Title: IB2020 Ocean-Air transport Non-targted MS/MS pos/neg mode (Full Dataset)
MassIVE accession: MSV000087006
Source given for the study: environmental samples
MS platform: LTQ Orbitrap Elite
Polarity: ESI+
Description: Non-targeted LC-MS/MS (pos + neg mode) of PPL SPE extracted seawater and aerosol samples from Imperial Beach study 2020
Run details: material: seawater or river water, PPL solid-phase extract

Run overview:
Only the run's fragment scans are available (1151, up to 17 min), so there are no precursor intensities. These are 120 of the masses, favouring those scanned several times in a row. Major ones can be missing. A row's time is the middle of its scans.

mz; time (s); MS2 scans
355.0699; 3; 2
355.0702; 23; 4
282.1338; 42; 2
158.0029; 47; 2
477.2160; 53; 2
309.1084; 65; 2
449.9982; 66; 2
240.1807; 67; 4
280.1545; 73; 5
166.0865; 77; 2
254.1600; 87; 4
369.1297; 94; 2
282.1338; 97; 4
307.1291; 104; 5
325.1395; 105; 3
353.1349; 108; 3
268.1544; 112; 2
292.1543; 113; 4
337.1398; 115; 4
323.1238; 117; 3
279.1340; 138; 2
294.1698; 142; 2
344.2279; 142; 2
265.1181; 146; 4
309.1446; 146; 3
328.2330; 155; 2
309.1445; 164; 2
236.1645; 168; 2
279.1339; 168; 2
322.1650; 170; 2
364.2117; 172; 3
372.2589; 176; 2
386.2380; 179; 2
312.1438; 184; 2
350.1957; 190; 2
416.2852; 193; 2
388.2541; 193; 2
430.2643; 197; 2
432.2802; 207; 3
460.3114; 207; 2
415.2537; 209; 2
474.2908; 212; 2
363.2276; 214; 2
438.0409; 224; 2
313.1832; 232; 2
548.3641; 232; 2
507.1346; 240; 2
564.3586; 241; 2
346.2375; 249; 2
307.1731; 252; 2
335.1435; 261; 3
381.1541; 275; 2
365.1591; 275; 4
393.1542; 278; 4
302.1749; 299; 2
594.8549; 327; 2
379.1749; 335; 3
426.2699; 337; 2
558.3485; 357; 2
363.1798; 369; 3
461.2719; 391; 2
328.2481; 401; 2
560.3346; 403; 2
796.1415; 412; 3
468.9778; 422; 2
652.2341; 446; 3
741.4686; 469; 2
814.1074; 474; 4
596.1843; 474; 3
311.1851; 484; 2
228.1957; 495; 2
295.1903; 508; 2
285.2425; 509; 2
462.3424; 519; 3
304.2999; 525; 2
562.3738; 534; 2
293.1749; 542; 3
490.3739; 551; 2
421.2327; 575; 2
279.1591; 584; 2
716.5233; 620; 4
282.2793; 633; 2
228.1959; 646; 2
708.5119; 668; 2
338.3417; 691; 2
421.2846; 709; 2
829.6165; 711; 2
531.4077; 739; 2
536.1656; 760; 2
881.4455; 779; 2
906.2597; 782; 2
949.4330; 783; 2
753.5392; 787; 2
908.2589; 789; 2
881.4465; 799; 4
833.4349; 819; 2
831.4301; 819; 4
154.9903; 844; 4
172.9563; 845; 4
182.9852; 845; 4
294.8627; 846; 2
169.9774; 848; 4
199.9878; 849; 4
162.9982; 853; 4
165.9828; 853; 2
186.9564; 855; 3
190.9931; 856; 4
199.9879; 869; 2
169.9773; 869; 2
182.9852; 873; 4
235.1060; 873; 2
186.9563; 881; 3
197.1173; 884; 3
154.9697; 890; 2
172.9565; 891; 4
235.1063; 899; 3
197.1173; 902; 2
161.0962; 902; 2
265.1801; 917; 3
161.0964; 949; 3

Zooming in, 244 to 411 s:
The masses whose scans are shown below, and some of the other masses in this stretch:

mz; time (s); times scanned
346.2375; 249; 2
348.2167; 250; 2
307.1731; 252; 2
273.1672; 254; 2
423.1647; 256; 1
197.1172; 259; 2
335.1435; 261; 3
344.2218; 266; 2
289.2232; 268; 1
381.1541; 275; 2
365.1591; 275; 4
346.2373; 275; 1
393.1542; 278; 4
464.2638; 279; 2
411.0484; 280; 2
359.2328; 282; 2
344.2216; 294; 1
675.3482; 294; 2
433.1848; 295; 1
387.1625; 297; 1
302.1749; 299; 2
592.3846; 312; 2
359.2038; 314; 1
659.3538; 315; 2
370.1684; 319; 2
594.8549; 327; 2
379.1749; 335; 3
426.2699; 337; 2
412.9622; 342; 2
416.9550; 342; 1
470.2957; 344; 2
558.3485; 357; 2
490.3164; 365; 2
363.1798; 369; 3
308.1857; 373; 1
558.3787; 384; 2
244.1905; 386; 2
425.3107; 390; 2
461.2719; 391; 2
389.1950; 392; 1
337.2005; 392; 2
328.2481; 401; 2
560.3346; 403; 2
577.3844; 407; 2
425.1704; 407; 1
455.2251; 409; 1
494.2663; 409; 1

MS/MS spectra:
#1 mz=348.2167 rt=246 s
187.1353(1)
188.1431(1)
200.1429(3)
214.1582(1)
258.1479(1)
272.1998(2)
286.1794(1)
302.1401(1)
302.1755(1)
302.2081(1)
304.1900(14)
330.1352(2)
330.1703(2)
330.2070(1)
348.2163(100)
Ion C20H30NO4+, likely [M+H]+ of C20H29NO4; structure open.
Fragment ions: 348.2163: precursor; 304.1900: C18H26NO3+ (C2H4O lost); 286.1794: C18H24NO2+ (C2H6O2 lost); 272.1998: C18H26NO+ (C2H4O3 lost); 258.1479: C16H20NO2+ (C4H10O2 lost); 214.1582: C15H20N+; 200.1429: C14H18N+; 188.1431: C13H18N+

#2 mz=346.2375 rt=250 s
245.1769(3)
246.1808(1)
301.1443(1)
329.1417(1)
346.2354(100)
Composition C21H32NO3+; not identified further.
Fragment ions: 346.2354: precursor; 245.1769: C16H23NO+•
Candidates for C21H31NO3 [M+H]+, with the chance of each: CC(=CCO)c1cc2c(cc1C)N(C(=O)OC(C)(C)C)CCC2(C)C: 0.08; CCCCC=Cc1cccc2c1OC(CC)CN2C(=O)OCC(C)C: 0.05; CC(C)(C)OC(=O)N1CCC(C)(C)c2cc(C3(C)CC3CO)ccc21: 0.05; not listed: 0.82

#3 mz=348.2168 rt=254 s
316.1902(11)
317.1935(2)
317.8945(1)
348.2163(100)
Best ion formula, uncertain: C20H30NO4+.
Fragment ions: 348.2163: precursor; 316.1902: C19H26NO3+ (CH4O lost)

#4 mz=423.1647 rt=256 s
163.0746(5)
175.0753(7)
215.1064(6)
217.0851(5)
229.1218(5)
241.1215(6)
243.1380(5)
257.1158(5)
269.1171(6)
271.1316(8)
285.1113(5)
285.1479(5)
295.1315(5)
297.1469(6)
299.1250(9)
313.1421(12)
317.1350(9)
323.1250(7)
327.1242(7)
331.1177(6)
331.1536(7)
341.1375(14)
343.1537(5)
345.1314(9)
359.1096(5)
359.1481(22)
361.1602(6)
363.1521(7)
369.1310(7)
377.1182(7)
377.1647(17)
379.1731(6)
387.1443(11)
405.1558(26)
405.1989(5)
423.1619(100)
Ion C21H27O9+, likely [M+H]+ of C21H26O9; structure open.
Fragment ions: 423.1619: precursor; 379.1731: C20H27O7+ (CO2 lost); 369.1310: C21H21O6+ (3 H2O lost); 359.1481: C20H23O6+ (CH2O2 + H2O lost); 345.1314: C19H21O6+ (C2H6O3 lost); 343.1537: C20H23O5+ (CH4O4 lost); 341.1375: C20H21O5+; 331.1536: C19H23O5+ (C2H4O4 lost); 313.1421: C19H21O4+; 297.1469: C19H21O3+; 295.1315: C19H19O3+; 285.1479: C18H21O3+; 285.1113: C17H17O4+; 271.1316: C17H19O3+; 269.1171: C17H17O3+; 257.1158: C16H17O3+; 243.1380: C16H19O2+; 241.1215: C16H17O2+; 229.1218: C15H17O2+; 217.0851: C13H13O3+; 215.1064: C14H15O2+; 175.0753: C11H11O2+; 163.0746: C10H11O2+

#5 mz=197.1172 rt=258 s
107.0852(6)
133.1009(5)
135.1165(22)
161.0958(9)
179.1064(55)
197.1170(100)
Neutral formula C11H16O3 ([M+H]+); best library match Loliolide, SMILES CC12CC(O)CC(C)(C)C1=CC(=O)O2.
Fragment ions: 197.1170: precursor; 179.1064: C11H15O2+ (H2O lost); 161.0958: C11H13O+ (2 H2O lost); 135.1165: C10H15+ (CH2O3 lost); 133.1009: C10H13+ (CH2O2 + H2O lost); 107.0852: C8H11+ (C3H6O3 lost)

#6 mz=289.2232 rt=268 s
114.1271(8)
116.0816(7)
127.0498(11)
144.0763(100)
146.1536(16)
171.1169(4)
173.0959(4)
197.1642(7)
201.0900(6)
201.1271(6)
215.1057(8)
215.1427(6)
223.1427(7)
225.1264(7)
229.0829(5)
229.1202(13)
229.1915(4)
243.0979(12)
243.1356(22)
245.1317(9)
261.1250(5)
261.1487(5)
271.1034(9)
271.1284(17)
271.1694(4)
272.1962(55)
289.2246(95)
Losses from the precursor: NH3 to 272.1962. Ranked ion formulas (unconfirmed): C13H29N4O3+ 0.90. If right, neutral C13H28N4O3, [M+H]+. Assuming C13H29N4O3+: assigned product ions: 272.1962 C13H26N3O3+, 197.1642 C11H21N2O+, 146.1536 C8H20NO+, 144.0763 C5H10N3O2+, 127.0498 C5H7N2O2+, 116.0816 C4H10N3O+, 114.1271 C7H16N+. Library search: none.

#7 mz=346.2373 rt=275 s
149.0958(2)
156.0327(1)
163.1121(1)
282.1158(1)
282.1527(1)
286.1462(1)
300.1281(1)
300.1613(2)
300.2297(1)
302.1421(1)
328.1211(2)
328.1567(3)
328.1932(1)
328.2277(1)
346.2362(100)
Best ion formula, uncertain: C21H32NO3+.

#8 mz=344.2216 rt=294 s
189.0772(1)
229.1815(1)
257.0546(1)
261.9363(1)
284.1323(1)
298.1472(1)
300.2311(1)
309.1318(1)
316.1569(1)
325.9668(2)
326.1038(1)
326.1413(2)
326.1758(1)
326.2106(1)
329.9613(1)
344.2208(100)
Best ion formula, uncertain: C21H30NO3+. The call may need more than this one scan.

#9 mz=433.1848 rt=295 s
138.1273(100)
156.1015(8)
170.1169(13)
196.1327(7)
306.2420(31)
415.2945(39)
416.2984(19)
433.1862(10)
Low-mass fragments fit 170.1169 C9H16NO2+, 156.1015 C8H14NO2+, 138.1273 C9H16N+. No formula scored well. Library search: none.

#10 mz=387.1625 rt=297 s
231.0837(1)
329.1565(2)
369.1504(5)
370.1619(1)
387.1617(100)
Ion C16H28NaO9+, likely [M+Na]+ of C16H28O9; structure open.
Fragment ions: 387.1617: precursor; 369.1504: C16H26NaO8+ (H2O lost); 329.1565: C14H26NaO7+ (C2H2O2 lost); 231.0837: C8H16NaO6+

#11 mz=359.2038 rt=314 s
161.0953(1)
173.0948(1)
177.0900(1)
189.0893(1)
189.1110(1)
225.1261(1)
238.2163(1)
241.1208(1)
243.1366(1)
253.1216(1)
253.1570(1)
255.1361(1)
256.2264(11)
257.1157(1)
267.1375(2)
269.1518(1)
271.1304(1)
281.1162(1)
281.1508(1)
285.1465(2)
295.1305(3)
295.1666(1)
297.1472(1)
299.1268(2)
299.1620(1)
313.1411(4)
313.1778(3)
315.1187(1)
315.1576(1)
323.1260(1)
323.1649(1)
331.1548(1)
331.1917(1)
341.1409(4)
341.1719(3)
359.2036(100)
No formula scored well. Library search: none.

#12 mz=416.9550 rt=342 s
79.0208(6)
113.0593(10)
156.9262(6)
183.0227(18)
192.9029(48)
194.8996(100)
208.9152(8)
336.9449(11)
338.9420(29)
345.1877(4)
Reads as inorganic or metal-containing ion.

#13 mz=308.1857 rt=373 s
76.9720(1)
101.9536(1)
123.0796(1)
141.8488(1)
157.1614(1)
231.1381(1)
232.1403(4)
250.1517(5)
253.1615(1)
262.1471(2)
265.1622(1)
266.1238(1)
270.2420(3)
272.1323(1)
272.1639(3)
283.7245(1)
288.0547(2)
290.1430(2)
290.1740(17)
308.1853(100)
Ion C17H26NO4+, likely [M+H]+ of C17H25NO4; structure open.
Fragment ions: 308.1853: precursor; 290.1740: C17H24NO3+ (H2O lost); 272.1639: C17H22NO2+ (2 H2O lost); 231.1381: C15H19O2+ (C2H7NO2 lost); 123.0796: C8H11O+

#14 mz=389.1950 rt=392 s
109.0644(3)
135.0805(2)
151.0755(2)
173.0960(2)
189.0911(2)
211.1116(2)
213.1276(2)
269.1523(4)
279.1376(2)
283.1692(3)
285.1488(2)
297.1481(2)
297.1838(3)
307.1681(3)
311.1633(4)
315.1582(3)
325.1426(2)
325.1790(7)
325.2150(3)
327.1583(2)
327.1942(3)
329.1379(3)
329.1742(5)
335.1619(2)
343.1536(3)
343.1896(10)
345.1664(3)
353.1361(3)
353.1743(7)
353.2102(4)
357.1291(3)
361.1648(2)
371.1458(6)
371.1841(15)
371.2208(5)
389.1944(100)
Best ion formula, uncertain: C22H29O6+.
Fragment ions: 389.1944: precursor; 371.1841: C22H27O5+ (H2O lost); 353.1743: C22H25O4+ (2 H2O lost); 343.1896: C21H27O4+ (CH2O2 lost); 343.1536: C20H23O5+ (C2H6O lost); 329.1742: C20H25O4+ (C2H4O2 lost); 329.1379: C19H21O5+ (C3H8O lost); 327.1942: C21H27O3+ (CH2O3 lost); 327.1583: C20H23O4+ (C2H6O2 lost); 325.1790: C21H25O3+ (CH2O2 + H2O lost); 325.1426: C20H21O4+; 315.1582: C19H23O4+ (C3H6O2 lost); 311.1633: C20H23O3+ (C2H6O3 lost); 307.1681: C21H23O2+; 297.1838: C20H25O2+ (C2H4O4 lost); 297.1481: C19H21O3+ (C3H8O3 lost); 283.1692: C19H23O2+; 279.1376: C19H19O2+; 269.1523: C18H21O2+; 213.1276: C15H17O+; 211.1116: C15H15O+; 189.0911: C12H13O2+; 173.0960: C12H13O+; 151.0755: C9H11O2+; 135.0805: C9H11O+; 109.0644: C7H9O+

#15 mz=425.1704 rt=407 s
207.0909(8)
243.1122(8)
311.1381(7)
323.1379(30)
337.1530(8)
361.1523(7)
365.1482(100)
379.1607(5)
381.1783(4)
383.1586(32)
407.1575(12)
Ion C23H25N2O6+, likely [M+H]+ of C23H24N2O6; structure open. A better scan would help confirm this.
Fragment ions: 407.1575: C23H23N2O5+ (H2O lost); 383.1586: C21H23N2O5+ (C2H2O lost); 365.1482: C21H21N2O4+ (C2H4O2 lost); 361.1523: C22H21N2O3+ (CH2O2 + H2O lost); 337.1530: C20H21N2O3+ (C3H4O3 lost); 323.1379: C19H19N2O3+; 311.1381: C18H19N2O3+; 243.1122: C14H15N2O2+; 207.0909: C14H11N2+

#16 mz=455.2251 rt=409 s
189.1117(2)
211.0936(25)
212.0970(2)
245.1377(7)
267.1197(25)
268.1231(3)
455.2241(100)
Best ion formula, uncertain: C21H36NaO9+.
Fragment ions: 455.2241: precursor; 267.1197: C12H20NaO5+; 245.1377: C12H21O5+; 211.0936: C9H16NaO4+; 189.1117: C9H17O4+

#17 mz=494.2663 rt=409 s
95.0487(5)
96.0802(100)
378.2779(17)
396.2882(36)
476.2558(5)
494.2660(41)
Losses from the precursor: H3PO4 to 396.2882. Low-mass fragments fit 96.0802 C6H10N+, 95.0487 C6H7O+. No formula scored well. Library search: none.

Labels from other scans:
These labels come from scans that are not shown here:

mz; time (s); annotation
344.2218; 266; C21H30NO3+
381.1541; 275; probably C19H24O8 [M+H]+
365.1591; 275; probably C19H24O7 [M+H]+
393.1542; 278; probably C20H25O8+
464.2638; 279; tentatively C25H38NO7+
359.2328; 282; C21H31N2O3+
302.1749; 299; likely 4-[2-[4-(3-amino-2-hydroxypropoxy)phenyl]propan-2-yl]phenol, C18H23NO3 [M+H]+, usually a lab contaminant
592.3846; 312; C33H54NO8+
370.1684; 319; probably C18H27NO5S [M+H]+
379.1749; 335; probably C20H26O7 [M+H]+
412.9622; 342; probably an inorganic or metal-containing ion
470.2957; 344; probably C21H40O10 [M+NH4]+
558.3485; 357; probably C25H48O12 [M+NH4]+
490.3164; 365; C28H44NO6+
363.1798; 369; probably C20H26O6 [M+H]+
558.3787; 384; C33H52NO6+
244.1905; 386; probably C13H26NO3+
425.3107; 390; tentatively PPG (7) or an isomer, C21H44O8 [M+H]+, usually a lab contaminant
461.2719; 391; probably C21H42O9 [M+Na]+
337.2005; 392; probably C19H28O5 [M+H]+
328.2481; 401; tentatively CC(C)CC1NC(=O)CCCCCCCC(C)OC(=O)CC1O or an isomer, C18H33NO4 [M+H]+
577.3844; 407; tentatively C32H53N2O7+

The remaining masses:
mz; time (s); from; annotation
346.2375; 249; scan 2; C21H32NO3+
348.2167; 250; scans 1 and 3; probably C20H29NO4 [M+H]+
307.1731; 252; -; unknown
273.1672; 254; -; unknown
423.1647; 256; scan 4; probably C21H26O9 [M+H]+
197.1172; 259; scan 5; putatively Loliolide, C11H16O3 [M+H]+
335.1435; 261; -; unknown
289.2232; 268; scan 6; unknown
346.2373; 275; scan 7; tentatively C21H32NO3+
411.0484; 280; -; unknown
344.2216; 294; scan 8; tentatively C21H30NO3+
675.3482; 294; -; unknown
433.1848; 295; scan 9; unknown
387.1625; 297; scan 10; probably C16H28O9 [M+Na]+
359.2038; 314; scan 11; unknown
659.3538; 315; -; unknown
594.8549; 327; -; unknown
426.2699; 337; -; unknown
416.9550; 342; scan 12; probably an inorganic or metal-containing ion
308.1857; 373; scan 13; probably C17H25NO4 [M+H]+
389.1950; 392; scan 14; tentatively C22H29O6+
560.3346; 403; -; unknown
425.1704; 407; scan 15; probably C23H24N2O6 [M+H]+
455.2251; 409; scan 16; tentatively C21H36NaO9+
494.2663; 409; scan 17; unknown